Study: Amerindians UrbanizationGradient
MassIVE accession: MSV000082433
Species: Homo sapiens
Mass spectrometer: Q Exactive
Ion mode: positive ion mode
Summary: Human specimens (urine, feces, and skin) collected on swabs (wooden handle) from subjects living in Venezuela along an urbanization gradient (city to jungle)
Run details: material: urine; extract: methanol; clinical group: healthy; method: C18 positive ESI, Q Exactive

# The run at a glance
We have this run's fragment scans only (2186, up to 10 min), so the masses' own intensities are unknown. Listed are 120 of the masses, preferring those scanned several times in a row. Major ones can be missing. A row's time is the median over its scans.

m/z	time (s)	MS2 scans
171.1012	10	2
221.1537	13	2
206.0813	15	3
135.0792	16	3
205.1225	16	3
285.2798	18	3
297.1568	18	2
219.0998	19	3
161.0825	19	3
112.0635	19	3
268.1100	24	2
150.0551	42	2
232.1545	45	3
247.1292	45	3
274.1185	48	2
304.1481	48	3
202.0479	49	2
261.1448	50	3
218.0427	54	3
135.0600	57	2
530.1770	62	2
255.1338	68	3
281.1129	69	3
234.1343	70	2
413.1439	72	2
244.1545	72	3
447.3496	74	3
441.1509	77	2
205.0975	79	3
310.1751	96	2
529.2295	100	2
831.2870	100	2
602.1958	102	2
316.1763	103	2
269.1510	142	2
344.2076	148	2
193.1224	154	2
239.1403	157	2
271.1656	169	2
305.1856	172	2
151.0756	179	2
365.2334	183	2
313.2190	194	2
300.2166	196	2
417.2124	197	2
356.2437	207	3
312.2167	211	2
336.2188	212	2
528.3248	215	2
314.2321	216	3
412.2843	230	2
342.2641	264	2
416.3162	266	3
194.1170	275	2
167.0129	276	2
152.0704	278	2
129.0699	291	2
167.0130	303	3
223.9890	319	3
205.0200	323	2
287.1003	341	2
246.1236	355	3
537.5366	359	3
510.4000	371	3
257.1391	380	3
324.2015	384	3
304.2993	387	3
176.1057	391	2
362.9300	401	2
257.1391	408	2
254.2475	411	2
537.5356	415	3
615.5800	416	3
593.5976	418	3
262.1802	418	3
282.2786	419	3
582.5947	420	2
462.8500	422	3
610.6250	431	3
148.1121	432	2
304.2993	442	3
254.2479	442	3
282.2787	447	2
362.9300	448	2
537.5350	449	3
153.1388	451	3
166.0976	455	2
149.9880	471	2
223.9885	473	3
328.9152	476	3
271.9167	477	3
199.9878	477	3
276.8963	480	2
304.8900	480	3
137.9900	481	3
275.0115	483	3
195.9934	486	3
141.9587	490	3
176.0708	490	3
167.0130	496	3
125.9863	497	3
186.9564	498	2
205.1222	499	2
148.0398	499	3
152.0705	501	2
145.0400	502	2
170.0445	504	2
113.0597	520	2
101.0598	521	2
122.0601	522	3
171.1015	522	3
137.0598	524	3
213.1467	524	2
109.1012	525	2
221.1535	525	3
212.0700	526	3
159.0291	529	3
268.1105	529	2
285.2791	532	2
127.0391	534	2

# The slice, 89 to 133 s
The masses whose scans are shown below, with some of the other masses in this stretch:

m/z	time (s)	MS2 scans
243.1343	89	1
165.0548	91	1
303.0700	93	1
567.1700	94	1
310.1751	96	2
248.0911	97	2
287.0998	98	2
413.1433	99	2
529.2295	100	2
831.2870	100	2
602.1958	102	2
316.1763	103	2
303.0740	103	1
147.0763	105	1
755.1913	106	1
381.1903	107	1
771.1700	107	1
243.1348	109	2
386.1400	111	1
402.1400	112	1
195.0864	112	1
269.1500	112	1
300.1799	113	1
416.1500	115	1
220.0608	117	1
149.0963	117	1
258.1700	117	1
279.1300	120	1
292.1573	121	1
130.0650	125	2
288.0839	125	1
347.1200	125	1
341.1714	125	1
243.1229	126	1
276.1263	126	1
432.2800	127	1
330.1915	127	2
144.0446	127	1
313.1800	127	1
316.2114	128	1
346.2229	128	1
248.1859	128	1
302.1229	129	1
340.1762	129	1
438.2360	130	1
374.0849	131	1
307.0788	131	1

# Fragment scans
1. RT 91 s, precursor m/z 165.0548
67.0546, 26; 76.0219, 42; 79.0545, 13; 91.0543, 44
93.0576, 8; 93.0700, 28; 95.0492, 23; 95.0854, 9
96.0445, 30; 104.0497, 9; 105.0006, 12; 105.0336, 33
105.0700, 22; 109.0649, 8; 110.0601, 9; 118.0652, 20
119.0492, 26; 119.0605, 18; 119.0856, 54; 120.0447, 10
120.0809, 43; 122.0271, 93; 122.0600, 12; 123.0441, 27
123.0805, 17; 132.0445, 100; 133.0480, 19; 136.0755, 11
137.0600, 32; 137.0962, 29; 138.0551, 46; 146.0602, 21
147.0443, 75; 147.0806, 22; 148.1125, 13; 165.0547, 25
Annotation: Neutral losses: H2O to 147.0443, CO to 137.0600, C2H4O2 to 105.0336, C2H2O3 to 91.0543. Fragments with one fitting formula: 123.0441 C7H7O2+, 119.0605 C7H7N2+, 109.0649 C7H9O+, 105.0700 C8H9+, 104.0497 C7H6N+, 96.0445 C5H6NO+, 95.0492 C6H7O+, 93.0700 C7H9+, 91.0543 C7H7+, 79.0545 C6H7+, 67.0546 C5H7+. Commonly read as 91.0543 (benzyl or tropylium), though other structures fit. No confident formula. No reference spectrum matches.

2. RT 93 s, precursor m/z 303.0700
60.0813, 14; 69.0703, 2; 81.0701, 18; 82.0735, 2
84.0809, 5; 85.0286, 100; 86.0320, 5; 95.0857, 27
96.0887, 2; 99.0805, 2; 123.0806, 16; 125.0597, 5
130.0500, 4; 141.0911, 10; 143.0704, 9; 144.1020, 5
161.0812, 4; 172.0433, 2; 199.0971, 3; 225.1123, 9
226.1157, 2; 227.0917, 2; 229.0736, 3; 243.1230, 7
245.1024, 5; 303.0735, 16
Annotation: Fragments with one fitting formula: 143.0704 C7H11O3+, 141.0911 C8H13O2+, 123.0806 C8H11O+, 95.0857 C7H11+, 85.0286 C4H5O2+, 81.0701 C6H9+, 60.0813 C3H10N+. Commonly read as 85.0286 (the acylcarnitine marker), though other structures fit. No confident formula. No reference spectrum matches.

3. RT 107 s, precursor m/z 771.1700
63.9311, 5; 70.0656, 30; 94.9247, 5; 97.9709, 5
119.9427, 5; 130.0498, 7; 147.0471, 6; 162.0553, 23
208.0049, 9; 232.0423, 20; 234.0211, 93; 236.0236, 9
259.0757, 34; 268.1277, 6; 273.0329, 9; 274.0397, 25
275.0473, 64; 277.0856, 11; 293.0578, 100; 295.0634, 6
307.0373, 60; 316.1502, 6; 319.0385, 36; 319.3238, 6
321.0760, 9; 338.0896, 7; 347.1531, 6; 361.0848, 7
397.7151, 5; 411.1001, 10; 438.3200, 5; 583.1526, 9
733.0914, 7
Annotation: Fragments with one fitting formula: 130.0498 C5H8NO3+, 70.0656 C4H8N+. Commonly read as 70.0656 (proline immonium), though other structures fit. No confident formula. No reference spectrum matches.

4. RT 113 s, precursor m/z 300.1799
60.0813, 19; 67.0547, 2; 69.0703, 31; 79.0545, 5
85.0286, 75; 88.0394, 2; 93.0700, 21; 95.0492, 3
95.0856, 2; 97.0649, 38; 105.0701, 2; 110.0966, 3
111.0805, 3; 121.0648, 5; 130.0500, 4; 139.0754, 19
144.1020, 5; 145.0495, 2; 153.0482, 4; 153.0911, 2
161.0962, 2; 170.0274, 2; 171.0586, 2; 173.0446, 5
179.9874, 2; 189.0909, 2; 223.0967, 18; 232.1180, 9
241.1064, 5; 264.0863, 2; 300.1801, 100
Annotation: CAR 8:2;O, C15H25NO5, [M+H]+; acylcarnitine by its class-specific fragments.
Peak assignments: 60.0813: C3H10N+ | 69.0703: C5H9+ | 79.0545: C6H7+ | 85.0286: C4H5O2+ | 93.0700: C7H9+ | 97.0649: C6H9O+ | 110.0966: C7H12N+ (C8H14O5 lost) | 111.0805: C7H11O+ (C8H15NO4 lost) | 121.0648: C8H9O+ (C7H17NO4 lost) | 130.0500: C5H8NO3+ (C10H18O2 lost) | 139.0754: C8H11O2+ (C7H15NO3 lost) | 144.1020: C7H14NO2+ (C8H12O3 lost) | 173.0446: C7H9O5+ (C8H17N lost) | 223.0967: C12H15O4+ | 232.1180: C10H18NO5+ (C5H8 lost) | 241.1064: C12H17O5+ (C3H9N lost) | 300.1801: precursor

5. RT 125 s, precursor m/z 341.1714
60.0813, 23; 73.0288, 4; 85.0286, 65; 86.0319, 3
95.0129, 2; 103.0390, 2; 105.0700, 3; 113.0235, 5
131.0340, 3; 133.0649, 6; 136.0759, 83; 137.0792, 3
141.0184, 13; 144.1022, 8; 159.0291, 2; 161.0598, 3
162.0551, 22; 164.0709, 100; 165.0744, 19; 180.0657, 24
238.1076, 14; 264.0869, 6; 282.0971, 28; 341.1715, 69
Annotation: Best ion formula, uncertain: C16H25N2O6+. Estimated probability 0.66.
Peak assignments: 60.0813: C3H10N+ | 85.0286: C4H5O2+ | 113.0235: C5H5O3+ | 133.0649: C9H9O+ | 136.0759: C8H10NO+ | 141.0184: C6H5O4+ | 144.1022: C7H14NO2+ (C9H11NO4 lost) | 162.0551: C9H8NO2+ (C7H17NO4 lost) | 164.0709: C9H10NO2+ (C7H15NO4 lost) | 180.0657: C9H10NO3+ (C7H15NO3 lost) | 238.1076: C12H16NO4+ (C4H9NO2 lost) | 264.0869: C13H14NO5+ | 282.0971: C13H16NO6+ (C3H9N lost) | 341.1715: precursor

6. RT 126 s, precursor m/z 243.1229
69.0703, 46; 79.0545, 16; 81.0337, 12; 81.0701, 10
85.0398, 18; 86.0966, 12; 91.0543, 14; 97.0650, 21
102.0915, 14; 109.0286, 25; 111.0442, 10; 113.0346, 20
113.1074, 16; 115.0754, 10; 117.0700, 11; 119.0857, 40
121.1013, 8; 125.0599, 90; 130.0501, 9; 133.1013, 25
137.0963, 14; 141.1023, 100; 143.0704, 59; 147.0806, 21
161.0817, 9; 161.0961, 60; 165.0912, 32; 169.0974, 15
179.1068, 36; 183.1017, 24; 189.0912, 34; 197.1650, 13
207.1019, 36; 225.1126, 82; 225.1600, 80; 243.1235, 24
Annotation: Neutral losses: H2O to 225.1126, 2 H2O to 207.1019, 3 H2O to 189.0912, CH2O2 + H2O to 179.1068. Fragments with one fitting formula: 169.0974 C8H13N2O2+, 143.0704 C7H11O3+, 141.1023 C7H13N2O+, 137.0963 C9H13O+, 133.1013 C10H13+, 125.0599 C7H9O2+, 121.1013 C9H13+, 119.0857 C9H11+, 115.0754 C6H11O2+, 113.1074 C6H13N2+, 111.0442 C6H7O2+, 109.0286 C6H5O2+, 102.0915 C5H12NO+, 97.0650 C6H9O+, 91.0543 C7H7+, 86.0966 C5H12N+, 85.0398 C3H5N2O+, 81.0701 C6H9+, 81.0337 C5H5O+, 79.0545 C6H7+, 69.0703 C5H9+. No confident formula. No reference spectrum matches.

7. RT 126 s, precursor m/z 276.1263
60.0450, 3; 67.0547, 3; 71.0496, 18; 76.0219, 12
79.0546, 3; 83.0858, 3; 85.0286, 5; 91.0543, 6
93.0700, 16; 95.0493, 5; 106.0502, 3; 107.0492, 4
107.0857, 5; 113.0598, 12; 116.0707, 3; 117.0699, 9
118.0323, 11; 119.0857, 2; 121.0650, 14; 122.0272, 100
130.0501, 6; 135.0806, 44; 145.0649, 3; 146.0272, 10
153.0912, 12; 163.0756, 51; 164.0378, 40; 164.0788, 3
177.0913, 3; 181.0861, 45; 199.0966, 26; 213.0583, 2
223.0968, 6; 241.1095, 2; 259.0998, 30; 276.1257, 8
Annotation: The ion is C12H22NO4S+. A better scan would help confirm this. Estimated probability 0.97.
Peak assignments: 71.0496: C4H7O+ | 85.0286: C4H5O2+ (C8H17NO2S lost) | 91.0543: C7H7+ | 93.0700: C7H9+ (C5H13NO4S lost) | 95.0493: C6H7O+ (C6H15NO3S lost) | 107.0492: C7H7O+ | 107.0857: C8H11+ (C4H11NO4S lost) | 113.0598: C6H9O2+ (C6H13NO2S lost) | 117.0699: C9H9+ | 121.0650: C8H9O+ | 135.0806: C9H11O+ | 153.0912: C9H13O2+ (C3H9NO2S lost) | 163.0756: C10H11O2+ | 164.0378: C5H10NO3S+ (C7H12O lost) | 181.0861: C10H13O3+ | 199.0966: C10H15O4+ (C2H7NS lost) | 259.0998: C12H19O4S+ (NH3 lost) | 276.1257: precursor

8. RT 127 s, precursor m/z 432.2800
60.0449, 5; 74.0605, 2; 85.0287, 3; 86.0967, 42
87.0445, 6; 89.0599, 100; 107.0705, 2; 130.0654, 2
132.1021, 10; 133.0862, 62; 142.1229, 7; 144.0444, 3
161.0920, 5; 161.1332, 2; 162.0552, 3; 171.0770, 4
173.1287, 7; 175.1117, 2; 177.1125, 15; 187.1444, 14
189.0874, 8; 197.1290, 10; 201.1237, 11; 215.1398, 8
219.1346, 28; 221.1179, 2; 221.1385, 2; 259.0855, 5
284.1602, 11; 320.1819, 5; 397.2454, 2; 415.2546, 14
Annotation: Best ion formula, uncertain: C18H42NO10+. Estimated probability 0.89.
Peak assignments: 87.0445: C4H7O2+ | 89.0599: C4H9O2+ | 133.0862: C6H13O3+ | 177.1125: C8H17O4+ | 415.2546: C18H39O10+ (NH3 lost)

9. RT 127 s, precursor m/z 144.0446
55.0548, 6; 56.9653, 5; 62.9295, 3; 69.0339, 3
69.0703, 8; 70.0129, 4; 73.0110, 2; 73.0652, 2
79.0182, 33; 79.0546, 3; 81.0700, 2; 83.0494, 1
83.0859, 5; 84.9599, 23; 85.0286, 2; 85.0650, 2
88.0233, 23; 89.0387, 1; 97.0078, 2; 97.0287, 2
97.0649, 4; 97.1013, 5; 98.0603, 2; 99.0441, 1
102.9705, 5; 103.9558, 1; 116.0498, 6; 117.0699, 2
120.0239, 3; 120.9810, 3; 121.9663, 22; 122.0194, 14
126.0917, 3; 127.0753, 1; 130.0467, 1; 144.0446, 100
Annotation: Best ion formula, uncertain: C9H6NO+.

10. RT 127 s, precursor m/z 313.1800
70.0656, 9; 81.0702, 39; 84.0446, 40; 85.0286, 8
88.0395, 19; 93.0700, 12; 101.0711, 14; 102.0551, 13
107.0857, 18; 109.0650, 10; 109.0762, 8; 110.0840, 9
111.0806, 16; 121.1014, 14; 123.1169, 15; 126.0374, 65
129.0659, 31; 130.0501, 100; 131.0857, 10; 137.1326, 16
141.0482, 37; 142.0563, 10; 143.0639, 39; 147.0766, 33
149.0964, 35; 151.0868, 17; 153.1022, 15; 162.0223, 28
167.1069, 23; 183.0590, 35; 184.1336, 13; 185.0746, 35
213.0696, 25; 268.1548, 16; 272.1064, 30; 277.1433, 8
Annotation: Best ion formula, uncertain: C20H25O3+. This spectrum alone may not be enough to confirm it. Some main peaks are unassigned, so the spectrum may be mixed.

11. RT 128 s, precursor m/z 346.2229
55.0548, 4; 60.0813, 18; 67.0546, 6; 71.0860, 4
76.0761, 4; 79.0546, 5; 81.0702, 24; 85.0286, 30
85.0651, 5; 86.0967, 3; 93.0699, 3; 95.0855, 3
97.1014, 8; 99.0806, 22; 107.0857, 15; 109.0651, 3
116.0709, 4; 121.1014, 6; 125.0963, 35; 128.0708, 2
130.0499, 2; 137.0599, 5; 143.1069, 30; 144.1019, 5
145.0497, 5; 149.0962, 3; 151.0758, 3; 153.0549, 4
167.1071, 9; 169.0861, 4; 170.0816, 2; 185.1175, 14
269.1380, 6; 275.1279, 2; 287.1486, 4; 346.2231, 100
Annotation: CAR 10:1;O2, C17H31NO6, [M+H]+; acylcarnitine by its class-specific fragments. Only the carbons, unsaturation and extra oxygens of the chain are known.
Peak assignments: 55.0548: C4H7+ | 60.0813: C3H10N+ | 67.0546: C5H7+ | 71.0860: C5H11+ | 76.0761: C3H10NO+ | 79.0546: C6H7+ | 81.0702: C6H9+ | 85.0286: C4H5O2+ | 85.0651: C5H9O+ | 86.0967: C5H12N+ | 93.0699: C7H9+ | 95.0855: C7H11+ | 97.1014: C7H13+ | 99.0806: C6H11O+ | 107.0857: C8H11+ | 109.0651: C7H9O+ | 116.0709: C5H10NO2+ | 121.1014: C9H13+ | 125.0963: C8H13O+ | 128.0708: C6H10NO2+ | 130.0499: C5H8NO3+ | 137.0599: C8H9O2+ | 143.1069: C8H15O2+ | 144.1019: C7H14NO2+ | 145.0497: C6H9O4+ | 149.0962: C10H13O+ | 151.0758: C9H11O2+ | 153.0549: C8H9O3+ | 167.1071: C10H15O2+ (C7H17NO4 lost) | 169.0861: C9H13O3+ (C8H19NO3 lost) | 170.0816: C8H12NO3+ (C9H20O3 lost) | 185.1175: C10H17O3+ (C7H15NO3 lost) | 269.1380: C14H21O5+ | 287.1486: C14H23O6+ (C3H9N lost) | 346.2231: precursor

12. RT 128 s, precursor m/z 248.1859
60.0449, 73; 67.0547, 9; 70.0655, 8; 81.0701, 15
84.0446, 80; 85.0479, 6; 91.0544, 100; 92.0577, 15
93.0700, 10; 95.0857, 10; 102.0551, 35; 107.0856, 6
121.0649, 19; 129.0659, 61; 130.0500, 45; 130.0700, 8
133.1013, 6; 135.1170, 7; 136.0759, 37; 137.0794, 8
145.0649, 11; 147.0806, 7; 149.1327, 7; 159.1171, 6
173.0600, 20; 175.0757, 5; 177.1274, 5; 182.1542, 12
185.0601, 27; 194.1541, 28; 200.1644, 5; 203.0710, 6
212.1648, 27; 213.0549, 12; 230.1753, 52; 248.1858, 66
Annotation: A weak lead: SPB 12:1;O4, C12H25NO4, [M+H]+. Estimated probability 0.56.
Peak assignments: 60.0449: C2H6NO+ (C10H20O3 lost) | 67.0547: C5H7+ | 70.0655: C4H8N+ (C8H18O4 lost) | 81.0701: C6H9+ | 84.0446: C4H6NO+ | 91.0544: C7H7+ | 93.0700: C7H9+ | 95.0857: C7H11+ | 102.0551: C4H8NO2+ (C8H18O2 lost) | 107.0856: C8H11+ | 121.0649: C8H9O+ | 130.0500: C5H8NO3+ | 133.1013: C10H13+ | 135.1170: C10H15+ | 136.0759: C8H10NO+ | 149.1327: C11H17+ | 159.1171: C12H15+ | 177.1274: C12H17O+ | 182.1542: C11H20NO+ | 194.1541: C12H20NO+ (3 H2O lost) | 200.1644: C11H22NO2+ (CH4O2 lost) | 212.1648: C12H22NO2+ (2 H2O lost) | 230.1753: C12H24NO3+ (H2O lost) | 248.1858: precursor

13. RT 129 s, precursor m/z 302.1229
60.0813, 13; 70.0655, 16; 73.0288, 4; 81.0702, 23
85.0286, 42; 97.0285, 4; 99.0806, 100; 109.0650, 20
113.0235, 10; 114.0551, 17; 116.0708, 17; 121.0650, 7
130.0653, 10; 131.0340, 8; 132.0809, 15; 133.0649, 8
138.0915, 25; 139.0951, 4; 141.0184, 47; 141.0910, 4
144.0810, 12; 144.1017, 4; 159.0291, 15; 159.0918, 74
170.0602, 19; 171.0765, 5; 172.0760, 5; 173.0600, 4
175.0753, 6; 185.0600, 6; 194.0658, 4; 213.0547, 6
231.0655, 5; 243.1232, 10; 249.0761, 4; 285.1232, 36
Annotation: Best ion formula, uncertain: C13H20NO7+. Estimated probability 0.80.
Peak assignments: 81.0702: C6H9+ | 85.0286: C4H5O2+ | 97.0285: C5H5O2+ | 99.0806: C6H11O+ | 109.0650: C7H9O+ (C6H11NO6 lost) | 113.0235: C5H5O3+ (C8H15NO4 lost) | 121.0650: C8H9O+ (C5H11NO6 lost) | 131.0340: C5H7O4+ (C8H13NO3 lost) | 133.0649: C9H9O+ (C4H11NO6 lost) | 141.0184: C6H5O4+ (C7H15NO3 lost) | 141.0910: C8H13O2+ (C5H7NO5 lost) | 159.0291: C6H7O5+ (C7H13NO2 lost) | 170.0602: C11H8NO+ | 172.0760: C11H10NO+ | 173.0600: C11H9O2+ | 175.0753: C11H11O2+ | 185.0600: C12H9O2+ | 213.0547: C13H9O3+ | 231.0655: C13H11O4+ | 243.1232: C12H19O5+ (CHNO2 lost)

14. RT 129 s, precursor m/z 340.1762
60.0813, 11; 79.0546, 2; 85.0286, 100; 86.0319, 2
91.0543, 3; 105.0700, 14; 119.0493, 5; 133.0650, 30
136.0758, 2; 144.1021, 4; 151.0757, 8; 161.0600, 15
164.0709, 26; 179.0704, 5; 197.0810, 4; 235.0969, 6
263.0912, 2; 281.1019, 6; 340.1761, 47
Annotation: A weak lead: CAR 10:4;O2, C17H25NO6, [M+H]+. Estimated probability 0.54.
Peak assignments: 60.0813: C3H10N+ | 85.0286: C4H5O2+ | 105.0700: C8H9+ | 119.0493: C8H7O+ | 133.0650: C9H9O+ | 144.1021: C7H14NO2+ (C10H12O4 lost) | 151.0757: C9H11O2+ (C8H15NO4 lost) | 161.0600: C10H9O2+ (C7H17NO4 lost) | 164.0709: C9H10NO2+ (C8H16O4 lost) | 179.0704: C10H11O3+ (C7H15NO3 lost) | 235.0969: C13H15O4+ (C4H11NO2 lost) | 281.1019: C14H17O6+ (C3H9N lost) | 340.1761: precursor

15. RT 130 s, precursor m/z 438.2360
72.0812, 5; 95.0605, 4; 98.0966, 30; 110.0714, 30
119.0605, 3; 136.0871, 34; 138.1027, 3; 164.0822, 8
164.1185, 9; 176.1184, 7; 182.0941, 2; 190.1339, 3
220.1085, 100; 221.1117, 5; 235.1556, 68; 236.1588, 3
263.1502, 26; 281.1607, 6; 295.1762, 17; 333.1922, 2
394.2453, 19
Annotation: Neutral losses: CO2 to 394.2453, C8H13NO5 to 235.1556. Fragments with one fitting formula: 164.1185 C9H14N3+, 136.0871 C7H10N3+, 110.0714 C5H8N3+, 98.0966 C6H12N+, 72.0812 C4H10N+. Commonly read as 110.0714 (histidine immonium), though other structures fit. No confident formula. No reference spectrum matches.

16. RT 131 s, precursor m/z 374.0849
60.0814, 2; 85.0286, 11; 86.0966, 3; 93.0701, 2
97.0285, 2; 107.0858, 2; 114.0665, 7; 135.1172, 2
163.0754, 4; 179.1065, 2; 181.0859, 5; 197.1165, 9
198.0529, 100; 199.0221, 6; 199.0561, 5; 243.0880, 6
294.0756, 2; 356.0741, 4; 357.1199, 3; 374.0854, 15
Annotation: Best ion formula, uncertain: C16H17NNaO8+. This ion alone may not settle the call. Estimated probability 0.73.
Peak assignments: 85.0286: C4H5O2+ | 181.0859: C10H13O3+ (C6H4NNaO5 lost) | 198.0529: C10H9NNaO2+ (C6H8O6 lost) | 199.0221: C6H8NaO6+ (C10H9NO2 lost) | 374.0854: precursor

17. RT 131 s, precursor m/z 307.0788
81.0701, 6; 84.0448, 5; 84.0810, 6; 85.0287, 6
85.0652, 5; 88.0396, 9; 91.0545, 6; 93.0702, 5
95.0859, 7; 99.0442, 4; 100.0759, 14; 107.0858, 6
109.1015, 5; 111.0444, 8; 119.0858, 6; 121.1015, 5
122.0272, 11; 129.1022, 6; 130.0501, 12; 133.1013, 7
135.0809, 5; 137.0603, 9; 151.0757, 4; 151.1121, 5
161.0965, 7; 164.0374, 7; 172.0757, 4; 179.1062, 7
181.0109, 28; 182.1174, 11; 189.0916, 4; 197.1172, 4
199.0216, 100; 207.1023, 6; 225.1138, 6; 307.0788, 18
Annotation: Best ion formula, uncertain: C13H16NaO7+. Estimated probability 0.53.
Peak assignments: 81.0701: C6H9+ | 85.0287: C4H5O2+ | 85.0652: C5H9O+ | 91.0545: C7H7+ | 93.0702: C7H9+ | 95.0859: C7H11+ | 99.0442: C5H7O2+ | 107.0858: C8H11+ (C5H5NaO7 lost) | 109.1015: C8H13+ (C5H3NaO7 lost) | 111.0444: C6H7O2+ (C7H9NaO5 lost) | 119.0858: C9H11+ (C4H5NaO7 lost) | 121.1015: C9H13+ (C4H3NaO7 lost) | 133.1013: C10H13+ (C3H3NaO7 lost) | 135.0809: C9H11O+ (C4H5NaO6 lost) | 137.0603: C8H9O2+ (C5H7NaO5 lost) | 151.0757: C9H11O2+ (C4H5NaO5 lost) | 151.1121: C10H15O+ (C3HNaO6 lost) | 161.0965: C11H13O+ (C2H3NaO6 lost) | 179.1062: C11H15O2+ (C2HNaO5 lost) | 181.0109: C6H6NaO5+ (C7H10O2 lost) | 189.0916: C12H13O2+ (CH3NaO5 lost) | 199.0216: C6H8NaO6+ (C7H8O lost) | 307.0788: precursor
Possible structures for C13H16O7 [M+Na]+ (probability): 0.45 P-cresol glucuronide, Cc1ccc(OC2OC(C(=O)O)C(O)C(O)C2O)cc1 | 0.55 not listed

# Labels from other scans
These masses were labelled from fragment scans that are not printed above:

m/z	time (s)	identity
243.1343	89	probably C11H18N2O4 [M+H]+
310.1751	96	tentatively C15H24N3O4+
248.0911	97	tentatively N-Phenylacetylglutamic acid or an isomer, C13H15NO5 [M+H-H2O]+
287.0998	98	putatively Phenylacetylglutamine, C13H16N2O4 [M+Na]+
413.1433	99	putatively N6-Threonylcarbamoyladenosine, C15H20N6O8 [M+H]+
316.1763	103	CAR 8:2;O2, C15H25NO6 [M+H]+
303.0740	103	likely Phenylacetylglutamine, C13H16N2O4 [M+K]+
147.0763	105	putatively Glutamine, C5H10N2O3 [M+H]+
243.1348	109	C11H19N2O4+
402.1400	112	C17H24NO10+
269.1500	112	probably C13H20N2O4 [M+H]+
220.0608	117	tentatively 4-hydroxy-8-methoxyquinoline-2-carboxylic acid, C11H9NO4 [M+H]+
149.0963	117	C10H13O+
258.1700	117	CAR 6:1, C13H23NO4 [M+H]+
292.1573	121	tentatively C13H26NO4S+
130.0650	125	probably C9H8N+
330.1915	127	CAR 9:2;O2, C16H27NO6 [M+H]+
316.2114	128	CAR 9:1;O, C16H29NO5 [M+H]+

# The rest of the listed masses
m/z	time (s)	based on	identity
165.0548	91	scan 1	no label
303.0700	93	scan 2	no label
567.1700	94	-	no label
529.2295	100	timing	probably [2M+H]+ of the molecule that gives 287.0998 (putatively Phenylacetylglutamine)
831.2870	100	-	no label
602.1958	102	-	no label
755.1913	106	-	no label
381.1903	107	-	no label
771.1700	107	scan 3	no label
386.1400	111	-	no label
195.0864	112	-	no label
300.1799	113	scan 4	CAR 8:2;O, C15H25NO5 [M+H]+
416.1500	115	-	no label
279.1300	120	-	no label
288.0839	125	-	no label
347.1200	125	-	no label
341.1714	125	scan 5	tentatively C16H25N2O6+
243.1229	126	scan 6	no label
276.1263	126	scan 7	probably C12H22NO4S+
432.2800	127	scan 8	tentatively C18H42NO10+
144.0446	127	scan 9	tentatively C9H6NO+
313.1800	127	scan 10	tentatively C20H25O3+ (the spectrum may be mixed)
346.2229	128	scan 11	CAR 10:1;O2, C17H31NO6 [M+H]+
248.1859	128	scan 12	tentatively SPB 12:1;O4, C12H25NO4 [M+H]+
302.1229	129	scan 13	tentatively C13H20NO7+
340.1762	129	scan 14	tentatively CAR 10:4;O2, C17H25NO6 [M+H]+
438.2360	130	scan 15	no label
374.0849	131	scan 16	tentatively C16H17NNaO8+
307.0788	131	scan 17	tentatively C13H16NaO7+

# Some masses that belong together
- At 98 s, 2 masses probably come from one molecule, putatively Phenylacetylglutamine (C13H16N2O4): 287.0998 [M+Na]+ and 529.2295 [2M+H]+.